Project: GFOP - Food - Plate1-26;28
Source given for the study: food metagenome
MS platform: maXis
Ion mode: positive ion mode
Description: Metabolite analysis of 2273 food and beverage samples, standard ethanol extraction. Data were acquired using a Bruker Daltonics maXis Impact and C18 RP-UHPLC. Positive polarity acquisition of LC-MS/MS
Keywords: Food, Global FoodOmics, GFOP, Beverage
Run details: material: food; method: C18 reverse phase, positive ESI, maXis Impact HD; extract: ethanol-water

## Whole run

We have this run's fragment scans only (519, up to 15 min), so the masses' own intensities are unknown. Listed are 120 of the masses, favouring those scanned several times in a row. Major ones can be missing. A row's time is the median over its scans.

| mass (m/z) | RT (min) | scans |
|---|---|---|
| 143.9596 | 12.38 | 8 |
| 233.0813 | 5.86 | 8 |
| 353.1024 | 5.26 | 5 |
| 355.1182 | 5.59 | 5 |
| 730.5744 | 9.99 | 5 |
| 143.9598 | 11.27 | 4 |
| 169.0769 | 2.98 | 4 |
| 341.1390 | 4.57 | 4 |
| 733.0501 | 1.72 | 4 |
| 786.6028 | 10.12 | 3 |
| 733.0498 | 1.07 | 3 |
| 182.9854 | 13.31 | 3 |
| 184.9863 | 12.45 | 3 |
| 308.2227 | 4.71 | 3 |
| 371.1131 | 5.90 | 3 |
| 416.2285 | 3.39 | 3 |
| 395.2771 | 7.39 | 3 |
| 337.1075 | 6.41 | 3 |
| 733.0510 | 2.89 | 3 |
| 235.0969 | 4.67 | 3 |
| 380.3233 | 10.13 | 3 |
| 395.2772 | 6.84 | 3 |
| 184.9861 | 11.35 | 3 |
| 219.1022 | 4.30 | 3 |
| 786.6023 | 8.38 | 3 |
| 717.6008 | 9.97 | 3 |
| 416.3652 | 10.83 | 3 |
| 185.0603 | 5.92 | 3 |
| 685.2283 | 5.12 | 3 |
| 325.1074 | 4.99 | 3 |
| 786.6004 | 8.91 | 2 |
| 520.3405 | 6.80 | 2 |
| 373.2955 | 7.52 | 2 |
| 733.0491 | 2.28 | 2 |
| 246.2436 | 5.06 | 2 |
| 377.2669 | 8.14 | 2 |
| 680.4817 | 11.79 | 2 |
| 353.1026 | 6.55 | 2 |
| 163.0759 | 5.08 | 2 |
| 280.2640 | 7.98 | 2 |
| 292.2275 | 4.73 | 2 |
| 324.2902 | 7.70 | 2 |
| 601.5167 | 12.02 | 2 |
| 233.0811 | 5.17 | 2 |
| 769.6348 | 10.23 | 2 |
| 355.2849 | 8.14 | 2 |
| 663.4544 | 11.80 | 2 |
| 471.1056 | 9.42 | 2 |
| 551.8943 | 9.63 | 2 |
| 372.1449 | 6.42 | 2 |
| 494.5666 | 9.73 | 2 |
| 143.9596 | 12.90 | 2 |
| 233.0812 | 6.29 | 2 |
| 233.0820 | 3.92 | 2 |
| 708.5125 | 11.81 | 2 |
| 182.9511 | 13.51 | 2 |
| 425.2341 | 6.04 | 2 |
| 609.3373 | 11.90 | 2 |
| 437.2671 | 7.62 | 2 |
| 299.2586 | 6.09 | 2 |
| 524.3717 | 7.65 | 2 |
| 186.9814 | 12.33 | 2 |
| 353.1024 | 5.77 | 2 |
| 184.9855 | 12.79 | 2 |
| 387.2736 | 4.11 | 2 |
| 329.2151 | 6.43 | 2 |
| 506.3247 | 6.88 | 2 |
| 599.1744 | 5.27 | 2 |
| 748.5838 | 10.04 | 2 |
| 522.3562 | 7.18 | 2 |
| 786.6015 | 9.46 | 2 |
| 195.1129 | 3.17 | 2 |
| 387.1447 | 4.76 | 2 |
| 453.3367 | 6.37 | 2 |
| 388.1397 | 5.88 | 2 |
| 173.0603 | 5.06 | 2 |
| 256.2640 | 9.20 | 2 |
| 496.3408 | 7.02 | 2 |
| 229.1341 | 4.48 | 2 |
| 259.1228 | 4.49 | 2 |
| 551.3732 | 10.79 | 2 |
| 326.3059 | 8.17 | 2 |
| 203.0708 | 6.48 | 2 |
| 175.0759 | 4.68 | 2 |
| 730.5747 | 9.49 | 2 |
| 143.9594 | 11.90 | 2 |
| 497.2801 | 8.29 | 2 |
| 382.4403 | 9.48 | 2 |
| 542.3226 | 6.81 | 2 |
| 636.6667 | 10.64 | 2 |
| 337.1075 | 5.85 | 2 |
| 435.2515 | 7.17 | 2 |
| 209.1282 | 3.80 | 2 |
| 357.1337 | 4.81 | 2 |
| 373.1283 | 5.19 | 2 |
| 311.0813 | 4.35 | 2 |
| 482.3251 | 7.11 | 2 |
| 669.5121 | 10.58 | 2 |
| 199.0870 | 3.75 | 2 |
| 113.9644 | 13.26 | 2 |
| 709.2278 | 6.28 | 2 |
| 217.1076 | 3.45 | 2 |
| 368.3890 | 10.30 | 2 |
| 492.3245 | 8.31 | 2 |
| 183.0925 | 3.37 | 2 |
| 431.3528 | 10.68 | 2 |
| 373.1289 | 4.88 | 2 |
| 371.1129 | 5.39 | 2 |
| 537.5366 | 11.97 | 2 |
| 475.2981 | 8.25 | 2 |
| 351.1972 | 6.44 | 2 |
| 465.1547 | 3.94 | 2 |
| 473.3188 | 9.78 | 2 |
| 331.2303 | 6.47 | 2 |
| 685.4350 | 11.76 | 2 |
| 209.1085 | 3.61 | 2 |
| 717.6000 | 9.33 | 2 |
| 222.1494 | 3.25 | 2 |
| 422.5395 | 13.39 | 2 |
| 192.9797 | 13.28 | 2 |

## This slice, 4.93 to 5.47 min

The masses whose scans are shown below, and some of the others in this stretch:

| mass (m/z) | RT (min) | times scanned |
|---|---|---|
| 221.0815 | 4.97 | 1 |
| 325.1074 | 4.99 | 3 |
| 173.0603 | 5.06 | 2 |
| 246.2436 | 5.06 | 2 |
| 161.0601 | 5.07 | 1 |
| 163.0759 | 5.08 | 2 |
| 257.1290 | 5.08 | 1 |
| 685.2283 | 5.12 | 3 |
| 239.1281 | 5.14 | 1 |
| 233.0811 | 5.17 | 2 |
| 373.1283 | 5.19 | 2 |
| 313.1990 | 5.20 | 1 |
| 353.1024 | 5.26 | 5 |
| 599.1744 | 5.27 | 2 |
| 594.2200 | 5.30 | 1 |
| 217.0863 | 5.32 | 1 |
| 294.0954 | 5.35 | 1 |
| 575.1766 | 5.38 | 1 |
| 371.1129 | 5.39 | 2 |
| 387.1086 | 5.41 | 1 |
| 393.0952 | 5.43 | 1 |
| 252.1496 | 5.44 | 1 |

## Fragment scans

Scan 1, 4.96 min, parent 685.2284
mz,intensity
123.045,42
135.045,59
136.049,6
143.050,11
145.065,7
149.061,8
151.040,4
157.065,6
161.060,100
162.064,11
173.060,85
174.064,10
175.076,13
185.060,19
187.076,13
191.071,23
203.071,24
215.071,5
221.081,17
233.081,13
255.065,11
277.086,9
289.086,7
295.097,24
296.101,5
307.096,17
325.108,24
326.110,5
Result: Composition C38H37O12+; not identified further.
Fragment ions:
- 123.045 C7H7O2+
- 135.045 C8H7O2+
- 143.050 C10H7O+
- 145.065 C10H9O+
- 149.061 C9H9O2+
- 151.040 C8H7O3+
- 157.065 C11H9O+
- 161.060 C10H9O2+
- 173.060 C11H9O2+
- 175.076 C11H11O2+
- 185.060 C12H9O2+
- 191.071 C11H11O3+
- 203.071 C12H11O3+

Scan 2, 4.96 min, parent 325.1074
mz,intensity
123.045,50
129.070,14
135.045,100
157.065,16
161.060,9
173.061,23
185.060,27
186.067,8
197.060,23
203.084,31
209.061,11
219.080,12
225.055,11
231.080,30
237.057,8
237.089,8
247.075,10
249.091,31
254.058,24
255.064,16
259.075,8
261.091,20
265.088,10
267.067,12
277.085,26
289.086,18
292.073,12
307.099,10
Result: Losses from the precursor: C2H4O2 to 265.088. By mass alone: 129.070 C10H9+. Formula: undetermined. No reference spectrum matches.

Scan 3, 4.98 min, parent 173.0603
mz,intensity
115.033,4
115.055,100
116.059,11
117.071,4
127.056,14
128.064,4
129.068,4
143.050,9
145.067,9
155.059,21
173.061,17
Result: Ion formula probably C11H9O2+. Possibly formed in the source.
Fragment ions:
- 115.055 C9H7+ (loss of C2H2O2)
- 127.056 C10H7+ (loss of CH2O2)
- 143.050 C10H7O+ (loss of CH2O)
- 145.067 C10H9O+ (loss of CO)
- 173.061 C11H9O2+ (precursor)

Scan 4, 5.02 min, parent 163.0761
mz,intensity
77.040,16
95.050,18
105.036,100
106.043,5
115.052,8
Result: Ion formula probably C10H11O2+. A better scan would help confirm this. Some main peaks are unassigned, so the spectrum may be mixed.

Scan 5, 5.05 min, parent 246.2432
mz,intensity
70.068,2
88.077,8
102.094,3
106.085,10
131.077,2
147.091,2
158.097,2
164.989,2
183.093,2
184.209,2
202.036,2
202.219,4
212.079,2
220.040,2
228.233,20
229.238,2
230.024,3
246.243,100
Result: Composition C14H32NO2+; not identified further. A better scan would help confirm this.

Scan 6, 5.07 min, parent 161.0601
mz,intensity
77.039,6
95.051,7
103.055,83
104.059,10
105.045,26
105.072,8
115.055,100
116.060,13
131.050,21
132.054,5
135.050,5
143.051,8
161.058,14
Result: Composition C10H9O2+; not identified further.
Fragment ions:
- 77.039 C6H5+ (loss of C4H4O2)
- 103.055 C8H7+ (loss of C2H2O2)
- 115.055 C9H7+ (loss of CH2O2)
- 131.050 C9H7O+ (loss of CH2O)
- 143.051 C10H7O+ (loss of H2O)

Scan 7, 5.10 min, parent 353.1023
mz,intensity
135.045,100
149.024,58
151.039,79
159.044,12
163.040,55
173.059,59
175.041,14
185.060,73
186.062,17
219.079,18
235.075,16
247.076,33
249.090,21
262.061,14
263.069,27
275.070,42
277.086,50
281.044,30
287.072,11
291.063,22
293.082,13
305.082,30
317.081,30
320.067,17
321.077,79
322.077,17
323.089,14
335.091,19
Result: Ion C20H17O6+, likely [M+H]+ of C20H16O6; structure open.

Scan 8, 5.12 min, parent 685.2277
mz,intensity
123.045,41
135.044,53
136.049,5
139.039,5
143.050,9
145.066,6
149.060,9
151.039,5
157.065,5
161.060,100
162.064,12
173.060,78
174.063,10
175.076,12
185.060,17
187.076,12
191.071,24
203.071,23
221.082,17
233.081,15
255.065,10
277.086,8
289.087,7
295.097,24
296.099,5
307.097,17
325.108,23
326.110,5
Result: Composition C38H37O12+; not identified further.
Fragment ions:
- 123.045 C7H7O2+
- 135.044 C8H7O2+
- 139.039 C7H7O3+
- 143.050 C10H7O+
- 145.066 C10H9O+
- 149.060 C9H9O2+
- 151.039 C8H7O3+
- 157.065 C11H9O+
- 161.060 C10H9O2+
- 173.060 C11H9O2+
- 175.076 C11H11O2+
- 185.060 C12H9O2+
- 187.076 C12H11O2+
- 191.071 C11H11O3+
- 203.071 C12H11O3+
- 221.082 C12H13O4+
- 289.087 C19H13O3+

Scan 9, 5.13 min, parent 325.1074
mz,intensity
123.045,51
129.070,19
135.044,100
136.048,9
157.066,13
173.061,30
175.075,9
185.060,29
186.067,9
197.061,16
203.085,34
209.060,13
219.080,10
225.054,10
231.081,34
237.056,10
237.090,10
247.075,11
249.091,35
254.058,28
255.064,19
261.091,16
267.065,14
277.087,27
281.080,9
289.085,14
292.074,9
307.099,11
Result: Composition C19H17O5+; not identified further.
Fragment ions:
- 123.045 C7H7O2+
- 129.070 C10H9+
- 135.044 C8H7O2+
- 157.066 C11H9O+
- 173.061 C11H9O2+
- 185.060 C12H9O2+
- 197.061 C13H9O2+
- 209.060 C14H9O2+
- 237.056 C15H9O3+ (loss of C4H8O2)
- 254.058 C15H10O4+•
- 277.087 C18H13O3+ (loss of CH4O2)
- 307.099 C19H15O4+ (loss of H2O)

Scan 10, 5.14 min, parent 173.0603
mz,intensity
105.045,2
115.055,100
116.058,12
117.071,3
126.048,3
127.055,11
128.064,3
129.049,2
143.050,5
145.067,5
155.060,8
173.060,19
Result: Composition C11H9O2+; not identified further. Possibly formed in the source.
Fragment ions:
- 115.055 C9H7+ (loss of C2H2O2)
- 127.055 C10H7+ (loss of CH2O2)
- 143.050 C10H7O+ (loss of CH2O)
- 145.067 C10H9O+ (loss of CO)
- 173.060 C11H9O2+ (precursor)

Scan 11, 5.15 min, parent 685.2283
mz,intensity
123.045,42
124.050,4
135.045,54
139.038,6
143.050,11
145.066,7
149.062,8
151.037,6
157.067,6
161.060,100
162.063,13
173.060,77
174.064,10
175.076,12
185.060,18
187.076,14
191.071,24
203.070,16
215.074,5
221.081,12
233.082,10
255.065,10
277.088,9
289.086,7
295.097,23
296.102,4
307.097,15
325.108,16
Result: Composition C38H37O12+; not identified further.
Fragment ions:
- 123.045 C7H7O2+
- 135.045 C8H7O2+
- 143.050 C10H7O+
- 145.066 C10H9O+
- 157.067 C11H9O+
- 161.060 C10H9O2+
- 173.060 C11H9O2+
- 175.076 C11H11O2+
- 187.076 C12H11O2+
- 191.071 C11H11O3+
- 233.082 C13H13O4+
- 277.088 C18H13O3+
- 295.097 C18H15O4+
- 307.097 C19H15O4+

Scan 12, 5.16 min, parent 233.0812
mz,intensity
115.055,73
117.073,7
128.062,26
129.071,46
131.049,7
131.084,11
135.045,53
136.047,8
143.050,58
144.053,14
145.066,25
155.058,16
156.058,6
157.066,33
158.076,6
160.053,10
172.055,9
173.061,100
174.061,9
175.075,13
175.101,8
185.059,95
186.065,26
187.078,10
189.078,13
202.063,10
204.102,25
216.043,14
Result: Ion C13H13O4+, likely [M+H]+ of C13H12O4; structure open. Likely class: Benzodioxoles.
Fragment ions:
- 115.055 C9H7+
- 129.071 C10H9+
- 135.045 C8H7O2+ (loss of C5H6O2)
- 143.050 C10H7O+ (loss of C3H6O3)
- 145.066 C10H9O+ (loss of C3H4O3)
- 157.066 C11H9O+ (loss of C2H4O3)
- 160.053 C10H8O2+•
- 173.061 C11H9O2+ (loss of C2H4O2)
- 187.078 C12H11O2+ (loss of CH2O2)
- 202.063 C12H10O3+•
Ranked candidates:
- 0.08 Samin, OC1OCC2C(c3ccc4c(c3)OCO4)OCC12 as [M+H-H2O]+
- 0.04 O=C1CC(C=Cc2ccc3c(c2)OCO3)CO1 as [M+H]+ (in silico)
- 0.04 5-(1,3-benzodioxol-5-yl)-3-methylpenta-2,4-dienoic acid, CC(C=Cc1ccc2c(c1)OCO2)=CC(=O)O as [M+H]+
- 0.84 none of these

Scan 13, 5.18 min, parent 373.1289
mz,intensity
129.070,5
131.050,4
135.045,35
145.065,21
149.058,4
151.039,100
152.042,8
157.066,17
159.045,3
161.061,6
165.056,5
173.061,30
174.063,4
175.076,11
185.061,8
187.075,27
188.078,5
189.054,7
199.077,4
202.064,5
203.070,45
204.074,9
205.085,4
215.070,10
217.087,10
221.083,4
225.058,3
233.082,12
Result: Ion C20H21O7+, likely [M+H]+ of C20H20O7; structure open.
Fragment ions:
- 129.070 C10H9+
- 131.050 C9H7O+
- 135.045 C8H7O2+
- 151.039 C8H7O3+
- 157.066 C11H9O+
- 161.061 C10H9O2+
- 165.056 C9H9O3+
- 173.061 C11H9O2+
- 175.076 C11H11O2+
- 185.061 C12H9O2+
- 217.087 C13H13O3+
- 233.082 C13H13O4+

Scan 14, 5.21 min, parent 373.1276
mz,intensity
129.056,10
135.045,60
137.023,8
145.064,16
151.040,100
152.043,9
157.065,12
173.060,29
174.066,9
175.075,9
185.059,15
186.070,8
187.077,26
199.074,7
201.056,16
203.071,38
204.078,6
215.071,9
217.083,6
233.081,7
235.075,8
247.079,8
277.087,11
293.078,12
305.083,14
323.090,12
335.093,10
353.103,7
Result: Ion C20H21O7+, likely [M+H]+ of C20H20O7; structure open.
Fragment ions:
- 129.056 C6H9O3+
- 135.045 C8H7O2+
- 151.040 C8H7O3+
- 187.077 C12H11O2+
- 201.056 C12H9O3+
- 203.071 C12H11O3+
- 277.087 C18H13O3+
- 305.083 C19H13O4+

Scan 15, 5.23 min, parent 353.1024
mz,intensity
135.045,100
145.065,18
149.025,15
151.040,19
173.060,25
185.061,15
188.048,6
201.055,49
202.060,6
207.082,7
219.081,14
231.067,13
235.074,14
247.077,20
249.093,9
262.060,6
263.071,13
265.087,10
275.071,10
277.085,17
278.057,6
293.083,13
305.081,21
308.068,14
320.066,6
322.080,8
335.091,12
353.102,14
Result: Ion C20H17O6+, likely [M+H]+ of C20H16O6; structure open.
Fragment ions:
- 135.045 C8H7O2+
- 145.065 C10H9O+
- 149.025 C8H5O3+
- 151.040 C8H7O3+
- 173.060 C11H9O2+
- 185.061 C12H9O2+
- 201.055 C12H9O3+
- 207.082 C15H11O+
- 219.081 C16H11O+
- 231.067 C13H11O4+
- 247.077 C17H11O2+
- 249.093 C17H13O2+
- 263.071 C17H11O3+ (loss of C3H6O3)
- 265.087 C17H13O3+ (loss of C3H4O3)
- 275.071 C18H11O3+ (loss of C2H6O3)
- 293.083 C18H13O4+ (loss of C2H4O2)
- 353.102 C20H17O6+ (precursor)
Ranked candidates:
- 0.16 c1cc2c(cc1C1OCC3=C1COC3c1ccc3c(c1)OCO3)OCO2 as [M+H]+
- 0.14 Savinin, O=C1OCC(Cc2ccc3c(c2)OCO3)C1=Cc1ccc2c(c1)OCO2 as [M+H]+
- 0.09 Episesaminol, Oc1cc2c(cc1C1OCC3C(c4ccc5c(c4)OCO5)OCC13)OCO2 as [M+H-H2O]+
- 0.06 4-Hydroxysesamin, OC1OC(c2ccc3c(c2)OCO3)C2COC(c3ccc4c(c3)OCO4)C12 as [M+H-H2O]+
- 0.04 1,6-bis(1,3-benzodioxol-5-yl)hex-3-ene-2,5-dione, O=C(C=CC(=O)Cc1ccc2c(c1)OCO2)Cc1ccc2c(c1)OCO2 as [M+H]+
- 0.51 none of these

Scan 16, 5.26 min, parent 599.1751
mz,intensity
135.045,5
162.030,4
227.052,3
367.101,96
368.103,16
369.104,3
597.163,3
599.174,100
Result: Ion C28H32NaO13+, likely [M+Na]+ of C28H32O13; structure open.
Fragment ions:
- 135.045 C8H7O2+
- 367.101 C15H20NaO9+
- 599.174 C28H32NaO13+ (precursor)

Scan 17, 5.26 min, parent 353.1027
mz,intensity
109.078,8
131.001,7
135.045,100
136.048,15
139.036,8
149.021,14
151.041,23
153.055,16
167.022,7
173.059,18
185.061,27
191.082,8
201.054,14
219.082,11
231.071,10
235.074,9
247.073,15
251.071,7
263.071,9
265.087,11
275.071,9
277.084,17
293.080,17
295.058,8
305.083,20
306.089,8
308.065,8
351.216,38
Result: Composition C20H17O6+; not identified further.
Fragment ions:
- 135.045 C8H7O2+
- 151.041 C8H7O3+
- 153.055 C8H9O3+
- 185.061 C12H9O2+
- 219.082 C16H11O+
- 263.071 C17H11O3+ (loss of C3H6O3)
- 265.087 C17H13O3+ (loss of C3H4O3)
- 275.071 C18H11O3+ (loss of C2H6O3)
- 305.083 C19H13O4+ (loss of CH4O2)

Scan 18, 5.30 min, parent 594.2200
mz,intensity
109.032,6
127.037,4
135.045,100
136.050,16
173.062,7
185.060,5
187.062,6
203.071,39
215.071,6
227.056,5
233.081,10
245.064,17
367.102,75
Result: Elutes with scan 16, and together they fit one molecule, C28H32O13, as [M+Na]+ there and [M+NH4]+ here. That would make the ion C28H36NO13+.
Fragment ions:
- 135.045 C8H7O2+
- 173.062 C11H9O2+
- 187.062 C8H11O5+
- 203.071 C12H11O3+
- 215.071 C13H11O3+
- 227.056 C10H11O6+
- 233.081 C13H13O4+

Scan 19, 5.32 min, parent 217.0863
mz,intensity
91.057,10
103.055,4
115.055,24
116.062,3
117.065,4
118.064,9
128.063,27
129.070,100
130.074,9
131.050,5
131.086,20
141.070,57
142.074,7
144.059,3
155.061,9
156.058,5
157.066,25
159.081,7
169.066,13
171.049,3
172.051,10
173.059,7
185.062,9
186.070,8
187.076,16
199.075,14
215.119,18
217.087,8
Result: Composition C13H13O3+; not identified further.
Fragment ions:
- 115.055 C9H7+
- 128.063 C10H8+•
- 129.070 C10H9+ (loss of C3H4O3)
- 131.050 C9H7O+ (loss of C4H6O2)
- 131.086 C10H11+ (loss of C3H2O3)
- 141.070 C11H9+ (loss of C2H4O3)
- 157.066 C11H9O+ (loss of C2H4O2)
- 169.066 C12H9O+ (loss of CH4O2)
- 185.062 C12H9O2+ (loss of CH4O)
- 187.076 C12H11O2+ (loss of CH2O)
- 217.087 C13H13O3+ (precursor)
Ranked candidates for C13H14O4 [M+H-H2O]+:
- 0.12 OCC1C(CO)C2c3cc4c(cc3C12)OCO4
- 0.07 C=C1COCC1C(O)c1ccc2c(c1)OCO2
- 0.06 C=C1COC(c2ccc3c(c2)OCO3)C1CO
- 0.04 OC1c2cc3c(cc2CC2COCC21)OCO3 (in silico)
- 0.71 none of these

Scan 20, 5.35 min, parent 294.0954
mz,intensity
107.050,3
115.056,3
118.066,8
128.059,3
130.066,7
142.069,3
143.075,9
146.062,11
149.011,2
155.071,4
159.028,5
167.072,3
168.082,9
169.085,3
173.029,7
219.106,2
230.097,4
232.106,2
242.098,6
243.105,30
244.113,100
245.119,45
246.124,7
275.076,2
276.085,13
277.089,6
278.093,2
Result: Losses from the precursor: H2O to 276.085. By mass alone: 130.066 C9H8N+, 118.066 C8H8N+. Formula: undetermined. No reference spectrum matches.

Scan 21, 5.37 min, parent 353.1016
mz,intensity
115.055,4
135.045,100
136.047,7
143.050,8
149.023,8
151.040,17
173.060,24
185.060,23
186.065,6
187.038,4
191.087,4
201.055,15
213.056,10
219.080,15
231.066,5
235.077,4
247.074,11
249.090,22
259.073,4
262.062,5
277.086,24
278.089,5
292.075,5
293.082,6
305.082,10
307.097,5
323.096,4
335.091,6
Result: Composition C20H17O6+; not identified further.
Fragment ions:
- 135.045 C8H7O2+
- 143.050 C10H7O+
- 151.040 C8H7O3+
- 173.060 C11H9O2+
- 185.060 C12H9O2+
- 213.056 C13H9O3+
- 231.066 C13H11O4+
- 235.077 C16H11O2+
- 293.082 C18H13O4+ (loss of C2H4O2)
- 305.082 C19H13O4+ (loss of CH4O2)
- 307.097 C19H15O4+ (loss of CH2O2)

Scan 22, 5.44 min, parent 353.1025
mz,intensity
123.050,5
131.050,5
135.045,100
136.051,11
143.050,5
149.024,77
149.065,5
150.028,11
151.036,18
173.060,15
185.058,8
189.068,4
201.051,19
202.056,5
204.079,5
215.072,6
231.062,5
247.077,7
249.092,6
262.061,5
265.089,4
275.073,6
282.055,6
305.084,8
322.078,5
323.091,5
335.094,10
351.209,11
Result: Ion C20H17O6+, likely [M+H]+ of C20H16O6; structure open.
Fragment ions:
- 131.050 C9H7O+
- 135.045 C8H7O2+
- 143.050 C10H7O+
- 149.024 C8H5O3+
- 215.072 C13H11O3+
- 247.077 C17H11O2+
- 249.092 C17H13O2+
- 265.089 C17H13O3+ (loss of C3H4O3)
- 275.073 C18H11O3+ (loss of C2H6O3)
- 305.084 C19H13O4+ (loss of CH4O2)
- 335.094 C20H15O5+ (loss of H2O)

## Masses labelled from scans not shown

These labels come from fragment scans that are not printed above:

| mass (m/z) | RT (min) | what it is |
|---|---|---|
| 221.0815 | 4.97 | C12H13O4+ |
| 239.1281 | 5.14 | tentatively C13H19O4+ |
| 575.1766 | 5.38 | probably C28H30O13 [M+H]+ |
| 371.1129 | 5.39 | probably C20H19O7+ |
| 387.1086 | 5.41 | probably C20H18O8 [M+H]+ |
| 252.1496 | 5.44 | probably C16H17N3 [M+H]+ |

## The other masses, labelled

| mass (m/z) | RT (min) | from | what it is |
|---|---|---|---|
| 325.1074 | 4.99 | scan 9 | C19H17O5+ |
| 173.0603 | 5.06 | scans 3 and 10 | tentatively C11H9O2+ |
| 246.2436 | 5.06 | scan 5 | probably C14H32NO2+ |
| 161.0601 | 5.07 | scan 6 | C10H9O2+ |
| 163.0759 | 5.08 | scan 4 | tentatively C10H11O2+ (the spectrum may be mixed) |
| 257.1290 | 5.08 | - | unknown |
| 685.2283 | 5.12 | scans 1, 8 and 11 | C38H37O12+ |
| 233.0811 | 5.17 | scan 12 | probably C13H12O4 [M+H]+ |
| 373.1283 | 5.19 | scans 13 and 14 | probably C20H20O7 [M+H]+ |
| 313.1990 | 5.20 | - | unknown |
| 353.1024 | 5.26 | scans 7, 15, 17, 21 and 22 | probably C20H16O6 [M+H]+ |
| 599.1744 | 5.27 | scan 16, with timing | probably [M+Na]+ of the molecule that gives 594.2200 (C28H32O13) |
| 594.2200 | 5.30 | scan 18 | probably C28H32O13 [M+NH4]+ |
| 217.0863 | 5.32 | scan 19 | C13H13O3+ |
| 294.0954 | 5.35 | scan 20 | unknown |
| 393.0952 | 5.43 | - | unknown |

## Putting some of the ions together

- At 5.30 min, 2 masses probably come from one molecule, C28H32O13: 594.2200 [M+NH4]+ and 599.1744 [M+Na]+.